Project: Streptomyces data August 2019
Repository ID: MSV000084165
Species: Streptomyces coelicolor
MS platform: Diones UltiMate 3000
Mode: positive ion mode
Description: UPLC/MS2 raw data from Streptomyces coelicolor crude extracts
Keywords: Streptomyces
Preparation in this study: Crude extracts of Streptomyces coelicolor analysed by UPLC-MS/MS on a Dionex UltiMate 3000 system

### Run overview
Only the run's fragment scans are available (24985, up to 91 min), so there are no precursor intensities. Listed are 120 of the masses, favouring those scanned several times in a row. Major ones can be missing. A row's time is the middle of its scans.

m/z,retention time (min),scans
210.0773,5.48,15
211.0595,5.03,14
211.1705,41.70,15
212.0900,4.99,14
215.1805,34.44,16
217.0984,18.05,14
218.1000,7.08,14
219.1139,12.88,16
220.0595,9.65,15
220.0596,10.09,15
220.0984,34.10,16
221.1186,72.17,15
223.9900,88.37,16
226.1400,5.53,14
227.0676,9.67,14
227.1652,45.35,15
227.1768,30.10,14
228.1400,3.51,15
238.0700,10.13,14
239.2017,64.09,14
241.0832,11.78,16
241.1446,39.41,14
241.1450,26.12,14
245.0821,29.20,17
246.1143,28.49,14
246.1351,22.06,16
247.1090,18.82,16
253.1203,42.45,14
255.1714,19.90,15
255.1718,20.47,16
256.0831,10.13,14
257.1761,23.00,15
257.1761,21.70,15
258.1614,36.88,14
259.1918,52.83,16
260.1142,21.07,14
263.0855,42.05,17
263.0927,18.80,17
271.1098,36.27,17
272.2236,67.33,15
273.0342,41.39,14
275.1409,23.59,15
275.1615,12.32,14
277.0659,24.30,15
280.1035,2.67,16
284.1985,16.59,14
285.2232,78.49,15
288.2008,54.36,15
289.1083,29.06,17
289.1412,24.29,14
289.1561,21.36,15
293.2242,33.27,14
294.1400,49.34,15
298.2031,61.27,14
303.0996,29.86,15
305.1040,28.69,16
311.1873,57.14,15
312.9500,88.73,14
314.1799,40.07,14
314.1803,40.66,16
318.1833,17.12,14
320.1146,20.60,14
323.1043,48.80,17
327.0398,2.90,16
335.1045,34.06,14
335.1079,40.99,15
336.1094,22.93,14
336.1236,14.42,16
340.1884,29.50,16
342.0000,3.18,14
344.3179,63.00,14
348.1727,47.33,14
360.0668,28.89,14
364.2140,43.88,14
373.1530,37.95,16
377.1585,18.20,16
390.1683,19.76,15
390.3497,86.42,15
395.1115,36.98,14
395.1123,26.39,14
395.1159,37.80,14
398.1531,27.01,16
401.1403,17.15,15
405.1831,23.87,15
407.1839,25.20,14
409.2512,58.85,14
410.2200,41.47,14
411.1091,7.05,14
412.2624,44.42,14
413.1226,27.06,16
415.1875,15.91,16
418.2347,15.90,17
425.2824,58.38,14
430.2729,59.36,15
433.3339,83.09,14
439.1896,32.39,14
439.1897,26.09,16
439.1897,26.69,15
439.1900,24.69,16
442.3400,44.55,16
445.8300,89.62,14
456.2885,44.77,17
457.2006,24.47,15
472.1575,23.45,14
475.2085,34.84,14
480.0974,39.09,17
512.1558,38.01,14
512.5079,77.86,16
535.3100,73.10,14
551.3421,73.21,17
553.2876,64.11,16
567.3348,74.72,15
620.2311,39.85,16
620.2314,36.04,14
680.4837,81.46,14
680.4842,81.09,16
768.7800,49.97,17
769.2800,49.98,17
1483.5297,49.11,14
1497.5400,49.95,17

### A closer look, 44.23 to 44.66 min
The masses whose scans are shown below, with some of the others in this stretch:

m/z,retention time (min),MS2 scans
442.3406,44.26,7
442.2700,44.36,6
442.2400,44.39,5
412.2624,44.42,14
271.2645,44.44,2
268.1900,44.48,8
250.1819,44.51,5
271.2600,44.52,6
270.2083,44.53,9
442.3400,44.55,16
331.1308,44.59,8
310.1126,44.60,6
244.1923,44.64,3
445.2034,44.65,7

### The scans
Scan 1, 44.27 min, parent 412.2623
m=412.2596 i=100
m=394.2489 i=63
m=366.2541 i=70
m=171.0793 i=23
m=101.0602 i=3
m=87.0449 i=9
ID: Ion C24H34N3O3+; neutral C24H33N3O3, RDBE 10; structure open.
Peak assignments: 412.2596 C24H34N3O3+ (precursor); 394.2489 C24H32N3O2+ (loss of H2O); 366.2541 C23H32N3O+ (loss of CH2O2); 171.0793 C10H9N3+•; 101.0602 C5H9O2+; 87.0449 C4H7O2+

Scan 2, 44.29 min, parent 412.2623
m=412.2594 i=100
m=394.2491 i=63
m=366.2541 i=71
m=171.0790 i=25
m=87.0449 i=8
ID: C24H34N3O3+ fits the precursor's mass; [M+H]+ of C24H33N3O3. Structure not assigned.
Peak assignments: 412.2594 C24H34N3O3+ (precursor); 394.2491 C24H32N3O2+ (loss of H2O); 366.2541 C23H32N3O+ (loss of CH2O2); 171.0790 C10H9N3+•; 87.0449 C4H7O2+

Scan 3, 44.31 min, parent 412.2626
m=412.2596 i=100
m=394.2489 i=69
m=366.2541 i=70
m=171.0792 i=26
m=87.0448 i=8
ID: Formula only (level 4): C24H33N3O3, [M+H]+.
Peak assignments: 412.2596 C24H34N3O3+ (precursor); 394.2489 C24H32N3O2+ (loss of H2O); 366.2541 C23H32N3O+ (loss of CH2O2); 171.0792 C10H9N3+•; 87.0448 C4H7O2+

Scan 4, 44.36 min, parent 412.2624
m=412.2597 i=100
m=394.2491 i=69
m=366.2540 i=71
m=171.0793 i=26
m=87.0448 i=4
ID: C24H34N3O3+ fits the precursor's mass; [M+H]+ of C24H33N3O3. Structure not assigned.
Peak assignments: 412.2597 C24H34N3O3+ (precursor); 394.2491 C24H32N3O2+ (loss of H2O); 366.2540 C23H32N3O+ (loss of CH2O2); 171.0793 C10H9N3+•; 87.0448 C4H7O2+

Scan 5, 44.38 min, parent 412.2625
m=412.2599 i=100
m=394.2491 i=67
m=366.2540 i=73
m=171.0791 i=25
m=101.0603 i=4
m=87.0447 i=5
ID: Ion C24H34N3O3+; neutral C24H33N3O3, RDBE 10; structure open.
Peak assignments: 412.2599 C24H34N3O3+ (precursor); 394.2491 C24H32N3O2+ (loss of H2O); 366.2540 C23H32N3O+ (loss of CH2O2); 171.0791 C10H9N3+•; 101.0603 C5H9O2+; 87.0447 C4H7O2+

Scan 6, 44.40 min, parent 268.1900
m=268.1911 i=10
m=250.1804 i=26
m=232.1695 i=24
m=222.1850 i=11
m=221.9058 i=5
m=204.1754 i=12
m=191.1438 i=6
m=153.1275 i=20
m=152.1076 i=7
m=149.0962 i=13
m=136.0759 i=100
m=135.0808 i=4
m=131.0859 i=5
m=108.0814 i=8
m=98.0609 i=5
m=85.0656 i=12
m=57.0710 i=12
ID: Ion formula C15H26NO3+; adduct and structure open. (p = 1.00).
Peak assignments: 268.1911 C15H26NO3+ (precursor); 250.1804 C15H24NO2+ (loss of H2O); 232.1695 C15H22NO+ (loss of 2 H2O); 222.1850 C14H24NO+ (loss of CH2O2); 204.1754 C14H22N+ (loss of CH2O2 + H2O); 191.1438 C13H19O+ (loss of C2H7NO2); 153.1275 C10H17O+ (loss of C5H9NO2); 152.1076 C9H14NO+ (loss of C6H12O2); 149.0962 C10H13O+ (loss of C5H13NO2); 136.0759 C8H10NO+ (loss of C7H16O2); 135.0808 C9H11O+ (loss of C6H15NO2); 131.0859 C10H11+; 108.0814 C7H10N+ (loss of C8H16O3); 98.0609 C5H8NO+ (loss of C10H18O2); 85.0656 C5H9O+ (loss of C10H17NO2); 57.0710 C4H9+

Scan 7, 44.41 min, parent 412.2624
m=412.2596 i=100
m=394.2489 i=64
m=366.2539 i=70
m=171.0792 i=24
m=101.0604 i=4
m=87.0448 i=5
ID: C24H34N3O3+ fits the precursor's mass; [M+H]+ of C24H33N3O3. Structure not assigned.
Peak assignments: 412.2596 C24H34N3O3+ (precursor); 394.2489 C24H32N3O2+ (loss of H2O); 366.2539 C23H32N3O+ (loss of CH2O2); 171.0792 C10H9N3+•; 101.0604 C5H9O2+; 87.0448 C4H7O2+

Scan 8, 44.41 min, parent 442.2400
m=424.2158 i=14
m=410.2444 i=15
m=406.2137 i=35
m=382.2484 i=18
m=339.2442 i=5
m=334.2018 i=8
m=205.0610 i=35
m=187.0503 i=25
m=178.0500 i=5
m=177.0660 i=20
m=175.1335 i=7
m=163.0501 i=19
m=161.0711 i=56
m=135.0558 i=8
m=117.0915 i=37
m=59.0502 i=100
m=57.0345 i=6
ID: Formula candidates: C21H36N3O5S+, score 0.11. Fragments with one fitting formula: 117.0915 C6H13O2+, 59.0502 C3H7O+, 57.0345 C3H5O+.

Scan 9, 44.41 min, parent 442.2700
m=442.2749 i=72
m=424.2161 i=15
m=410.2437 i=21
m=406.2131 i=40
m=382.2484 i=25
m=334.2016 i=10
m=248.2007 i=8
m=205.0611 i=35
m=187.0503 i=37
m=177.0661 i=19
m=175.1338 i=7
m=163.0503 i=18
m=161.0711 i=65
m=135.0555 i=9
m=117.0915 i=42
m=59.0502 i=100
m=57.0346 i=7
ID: Precursor loses CH4O to 410.2437, C2H4O2 to 382.2484. Fragments with one fitting formula: 117.0915 C6H13O2+, 59.0502 C3H7O+, 57.0346 C3H5O+.

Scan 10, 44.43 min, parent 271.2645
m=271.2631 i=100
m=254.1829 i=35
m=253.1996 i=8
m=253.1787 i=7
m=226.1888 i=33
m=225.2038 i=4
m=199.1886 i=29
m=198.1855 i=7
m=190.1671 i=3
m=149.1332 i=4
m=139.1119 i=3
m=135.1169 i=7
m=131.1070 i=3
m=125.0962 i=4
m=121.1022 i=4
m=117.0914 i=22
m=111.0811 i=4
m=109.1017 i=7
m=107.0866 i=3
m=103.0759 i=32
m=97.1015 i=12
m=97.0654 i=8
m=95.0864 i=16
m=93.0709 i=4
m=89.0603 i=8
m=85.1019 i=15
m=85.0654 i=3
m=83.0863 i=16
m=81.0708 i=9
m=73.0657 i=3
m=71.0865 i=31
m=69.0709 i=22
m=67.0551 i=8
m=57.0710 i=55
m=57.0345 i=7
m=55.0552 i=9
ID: Likely formula C17H34O2 ([M+H]+, ion C17H35O2+). (p = 0.94).
Peak assignments: 271.2631 C17H35O2+ (precursor); 149.1332 C11H17+; 139.1119 C9H15O+; 135.1169 C10H15+; 131.1070 C7H15O2+ (loss of C10H20); 125.0962 C8H13O+; 121.1022 C9H13+; 117.0914 C6H13O2+ (loss of C11H22); 111.0811 C7H11O+; 109.1017 C8H13+; 107.0866 C8H11+; 103.0759 C5H11O2+ (loss of C12H24); 97.1015 C7H13+ (loss of C10H22O2); 97.0654 C6H9O+; 95.0864 C7H11+; 93.0709 C7H9+; 85.1019 C6H13+ (loss of C11H22O2); 85.0654 C5H9O+ (loss of C12H26O); 83.0863 C6H11+ (loss of C11H24O2); 81.0708 C6H9+; 73.0657 C4H9O+ (loss of C13H26O); 71.0865 C5H11+; 69.0709 C5H9+; 67.0551 C5H7+; 57.0710 C4H9+; 57.0345 C3H5O+; 55.0552 C4H7+
Candidates for C17H34O2 [M+H]+, with the chance of each: Methyl hexadecanoate, CCCCCCCCCCCCCCCC(=O)OC 0.37; not listed 0.63

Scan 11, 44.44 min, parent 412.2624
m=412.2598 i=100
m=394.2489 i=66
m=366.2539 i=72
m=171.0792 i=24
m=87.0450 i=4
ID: Ion C24H34N3O3+; neutral C24H33N3O3, RDBE 10; structure open.
Peak assignments: 412.2598 C24H34N3O3+ (precursor); 394.2489 C24H32N3O2+ (loss of H2O); 366.2539 C23H32N3O+ (loss of CH2O2); 171.0792 C10H9N3+•; 87.0450 C4H7O2+

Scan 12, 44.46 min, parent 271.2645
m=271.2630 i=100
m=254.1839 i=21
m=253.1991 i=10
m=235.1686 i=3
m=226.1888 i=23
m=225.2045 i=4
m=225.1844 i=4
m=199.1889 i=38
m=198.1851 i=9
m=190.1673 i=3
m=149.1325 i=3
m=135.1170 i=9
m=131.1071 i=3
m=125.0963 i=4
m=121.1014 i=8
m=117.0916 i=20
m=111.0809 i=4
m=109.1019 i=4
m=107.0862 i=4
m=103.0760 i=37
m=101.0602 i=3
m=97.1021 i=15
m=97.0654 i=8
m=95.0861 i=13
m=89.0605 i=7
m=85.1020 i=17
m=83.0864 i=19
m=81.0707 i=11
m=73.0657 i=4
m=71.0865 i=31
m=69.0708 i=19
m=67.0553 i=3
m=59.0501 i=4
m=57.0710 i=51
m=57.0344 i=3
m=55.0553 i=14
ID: Likely formula C17H34O2 ([M+H]+, ion C17H35O2+). (p = 0.95).
Peak assignments: 271.2630 C17H35O2+ (precursor); 149.1325 C11H17+; 135.1170 C10H15+; 131.1071 C7H15O2+ (loss of C10H20); 125.0963 C8H13O+; 121.1014 C9H13+; 117.0916 C6H13O2+ (loss of C11H22); 111.0809 C7H11O+; 109.1019 C8H13+; 107.0862 C8H11+; 103.0760 C5H11O2+ (loss of C12H24); 101.0602 C5H9O2+ (loss of C12H26); 97.1021 C7H13+ (loss of C10H22O2); 97.0654 C6H9O+; 95.0861 C7H11+; 85.1020 C6H13+ (loss of C11H22O2); 83.0864 C6H11+ (loss of C11H24O2); 81.0707 C6H9+; 73.0657 C4H9O+ (loss of C13H26O); 71.0865 C5H11+; 69.0708 C5H9+; 67.0553 C5H7+; 59.0501 C3H7O+; 57.0710 C4H9+; 57.0344 C3H5O+; 55.0553 C4H7+
Candidates for C17H34O2 [M+H]+, with the chance of each: Methyl hexadecanoate, CCCCCCCCCCCCCCCC(=O)OC 0.37; not listed 0.63

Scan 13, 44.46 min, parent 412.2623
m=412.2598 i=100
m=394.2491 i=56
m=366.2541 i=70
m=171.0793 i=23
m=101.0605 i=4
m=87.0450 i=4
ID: Best formula C24H33N3O3 as [M+H]+; not identified further.
Peak assignments: 412.2598 C24H34N3O3+ (precursor); 394.2491 C24H32N3O2+ (loss of H2O); 366.2541 C23H32N3O+ (loss of CH2O2); 171.0793 C10H9N3+•; 101.0605 C5H9O2+; 87.0450 C4H7O2+

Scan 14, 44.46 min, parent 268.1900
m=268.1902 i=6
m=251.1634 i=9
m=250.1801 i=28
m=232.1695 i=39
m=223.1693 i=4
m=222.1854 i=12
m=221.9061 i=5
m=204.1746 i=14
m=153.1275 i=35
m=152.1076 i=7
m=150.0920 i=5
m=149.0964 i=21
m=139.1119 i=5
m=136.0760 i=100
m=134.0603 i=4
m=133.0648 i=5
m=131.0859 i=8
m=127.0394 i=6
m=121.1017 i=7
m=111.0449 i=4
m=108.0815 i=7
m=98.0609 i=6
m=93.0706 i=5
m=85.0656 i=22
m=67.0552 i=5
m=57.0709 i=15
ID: Likely formula C15H25NO3 ([M+H]+, ion C15H26NO3+). (p = 0.72).
Peak assignments: 268.1902 C15H26NO3+ (precursor); 251.1634 C15H23O3+ (loss of NH3); 250.1801 C15H24NO2+ (loss of H2O); 232.1695 C15H22NO+ (loss of 2 H2O); 223.1693 C14H23O2+ (loss of CH3NO); 222.1854 C14H24NO+ (loss of CH2O2); 204.1746 C14H22N+ (loss of CH2O2 + H2O); 153.1275 C10H17O+ (loss of C5H9NO2); 152.1076 C9H14NO+ (loss of C6H12O2); 150.0920 C9H12NO+ (loss of C6H14O2); 149.0964 C10H13O+ (loss of C5H13NO2); 139.1119 C9H15O+ (loss of C6H11NO2); 136.0760 C8H10NO+ (loss of C7H16O2); 134.0603 C8H8NO+; 133.0648 C9H9O+; 131.0859 C10H11+; 127.0394 C6H7O3+ (loss of C9H19N); 121.1017 C9H13+ (loss of C6H13NO3); 111.0449 C6H7O2+ (loss of C9H19NO); 108.0815 C7H10N+ (loss of C8H16O3); 98.0609 C5H8NO+ (loss of C10H18O2); 93.0706 C7H9+ (loss of C8H17NO3); 85.0656 C5H9O+ (loss of C10H17NO2); 67.0552 C5H7+; 57.0709 C4H9+

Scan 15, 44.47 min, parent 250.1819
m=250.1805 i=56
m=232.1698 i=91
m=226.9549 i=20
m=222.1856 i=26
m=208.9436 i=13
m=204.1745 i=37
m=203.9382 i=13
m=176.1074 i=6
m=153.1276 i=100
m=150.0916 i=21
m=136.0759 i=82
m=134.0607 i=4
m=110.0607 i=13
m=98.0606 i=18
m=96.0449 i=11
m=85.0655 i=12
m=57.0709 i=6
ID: Ion formula C15H24NO2+; adduct and structure open. (p = 1.00).
Peak assignments: 250.1805 C15H24NO2+ (precursor); 232.1698 C15H22NO+ (loss of H2O); 222.1856 C14H24NO+ (loss of CO); 204.1745 C14H22N+ (loss of CH2O2); 176.1074 C11H14NO+ (loss of C4H10O); 153.1276 C10H17O+ (loss of C5H7NO); 150.0916 C9H12NO+ (loss of C6H12O); 136.0759 C8H10NO+ (loss of C7H14O); 134.0607 C8H8NO+ (loss of C7H16O); 110.0607 C6H8NO+ (loss of C9H16O); 98.0606 C5H8NO+ (loss of C10H16O); 96.0449 C5H6NO+ (loss of C10H18O); 85.0655 C5H9O+ (loss of C10H15NO); 57.0709 C4H9+ (loss of C11H15NO2)

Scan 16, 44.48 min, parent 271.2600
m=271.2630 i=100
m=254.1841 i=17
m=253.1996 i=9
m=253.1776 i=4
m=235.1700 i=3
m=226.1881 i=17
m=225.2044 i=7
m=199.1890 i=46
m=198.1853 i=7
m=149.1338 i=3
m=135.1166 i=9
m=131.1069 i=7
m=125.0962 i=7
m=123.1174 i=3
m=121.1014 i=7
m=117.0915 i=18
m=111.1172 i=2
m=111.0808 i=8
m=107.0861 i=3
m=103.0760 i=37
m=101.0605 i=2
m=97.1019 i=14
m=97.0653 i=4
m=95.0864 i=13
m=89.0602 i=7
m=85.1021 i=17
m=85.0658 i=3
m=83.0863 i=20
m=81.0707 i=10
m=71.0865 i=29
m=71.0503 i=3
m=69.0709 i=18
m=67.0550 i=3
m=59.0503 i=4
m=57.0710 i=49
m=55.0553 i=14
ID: Fragments with one fitting formula: 71.0865 C5H11+, 69.0709 C5H9+, 67.0550 C5H7+, 57.0710 C4H9+, 55.0553 C4H7+.

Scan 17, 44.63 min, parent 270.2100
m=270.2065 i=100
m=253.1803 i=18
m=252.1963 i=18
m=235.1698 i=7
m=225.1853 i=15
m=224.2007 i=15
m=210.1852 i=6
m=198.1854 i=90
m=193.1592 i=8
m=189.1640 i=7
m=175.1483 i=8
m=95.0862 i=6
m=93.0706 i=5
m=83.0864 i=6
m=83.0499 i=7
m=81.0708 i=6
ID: Best ion formula, uncertain: C15H28NO3+. (p = 0.80).
Peak assignments: 270.2065 C15H28NO3+ (precursor); 253.1803 C15H25O3+ (loss of NH3); 252.1963 C15H26NO2+ (loss of H2O); 235.1698 C15H23O2+ (loss of H2O + NH3); 225.1853 C14H25O2+ (loss of CH3NO); 224.2007 C14H26NO+ (loss of CH2O2); 210.1852 C13H24NO+ (loss of C2H4O2); 198.1854 C12H24NO+ (loss of C3H4O2); 193.1592 C13H21O+ (loss of C2H7NO2); 189.1640 C14H21+; 175.1483 C13H19+; 95.0862 C7H11+ (loss of C8H17NO3); 93.0706 C7H9+ (loss of C8H19NO3); 83.0864 C6H11+ (loss of C9H17NO3); 83.0499 C5H7O+ (loss of C10H21NO2); 81.0708 C6H9+ (loss of C9H19NO3)

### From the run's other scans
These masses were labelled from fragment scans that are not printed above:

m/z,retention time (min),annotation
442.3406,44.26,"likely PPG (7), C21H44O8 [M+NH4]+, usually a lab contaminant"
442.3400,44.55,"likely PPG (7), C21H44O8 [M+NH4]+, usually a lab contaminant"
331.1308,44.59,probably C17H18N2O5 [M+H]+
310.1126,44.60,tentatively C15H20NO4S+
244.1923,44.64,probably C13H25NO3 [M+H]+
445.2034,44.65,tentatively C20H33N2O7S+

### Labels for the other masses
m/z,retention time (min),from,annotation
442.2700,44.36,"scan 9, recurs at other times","unknown (perhaps background, or a peak's tail)"
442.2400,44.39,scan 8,unknown
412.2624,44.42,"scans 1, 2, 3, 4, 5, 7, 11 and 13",probably C24H33N3O3 [M+H]+
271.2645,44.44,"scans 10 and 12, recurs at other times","probably C17H34O2 [M+H]+ (perhaps background, or a peak's tail)"
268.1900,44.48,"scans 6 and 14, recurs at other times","probably C15H25NO3 [M+H]+ (perhaps background, or a peak's tail)"
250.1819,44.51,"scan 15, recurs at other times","C15H24NO2+ (perhaps background, or a peak's tail)"
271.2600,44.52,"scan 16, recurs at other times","unknown (perhaps background, or a peak's tail)"
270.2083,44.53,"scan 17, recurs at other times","tentatively C15H28NO3+ (perhaps background, or a peak's tail)"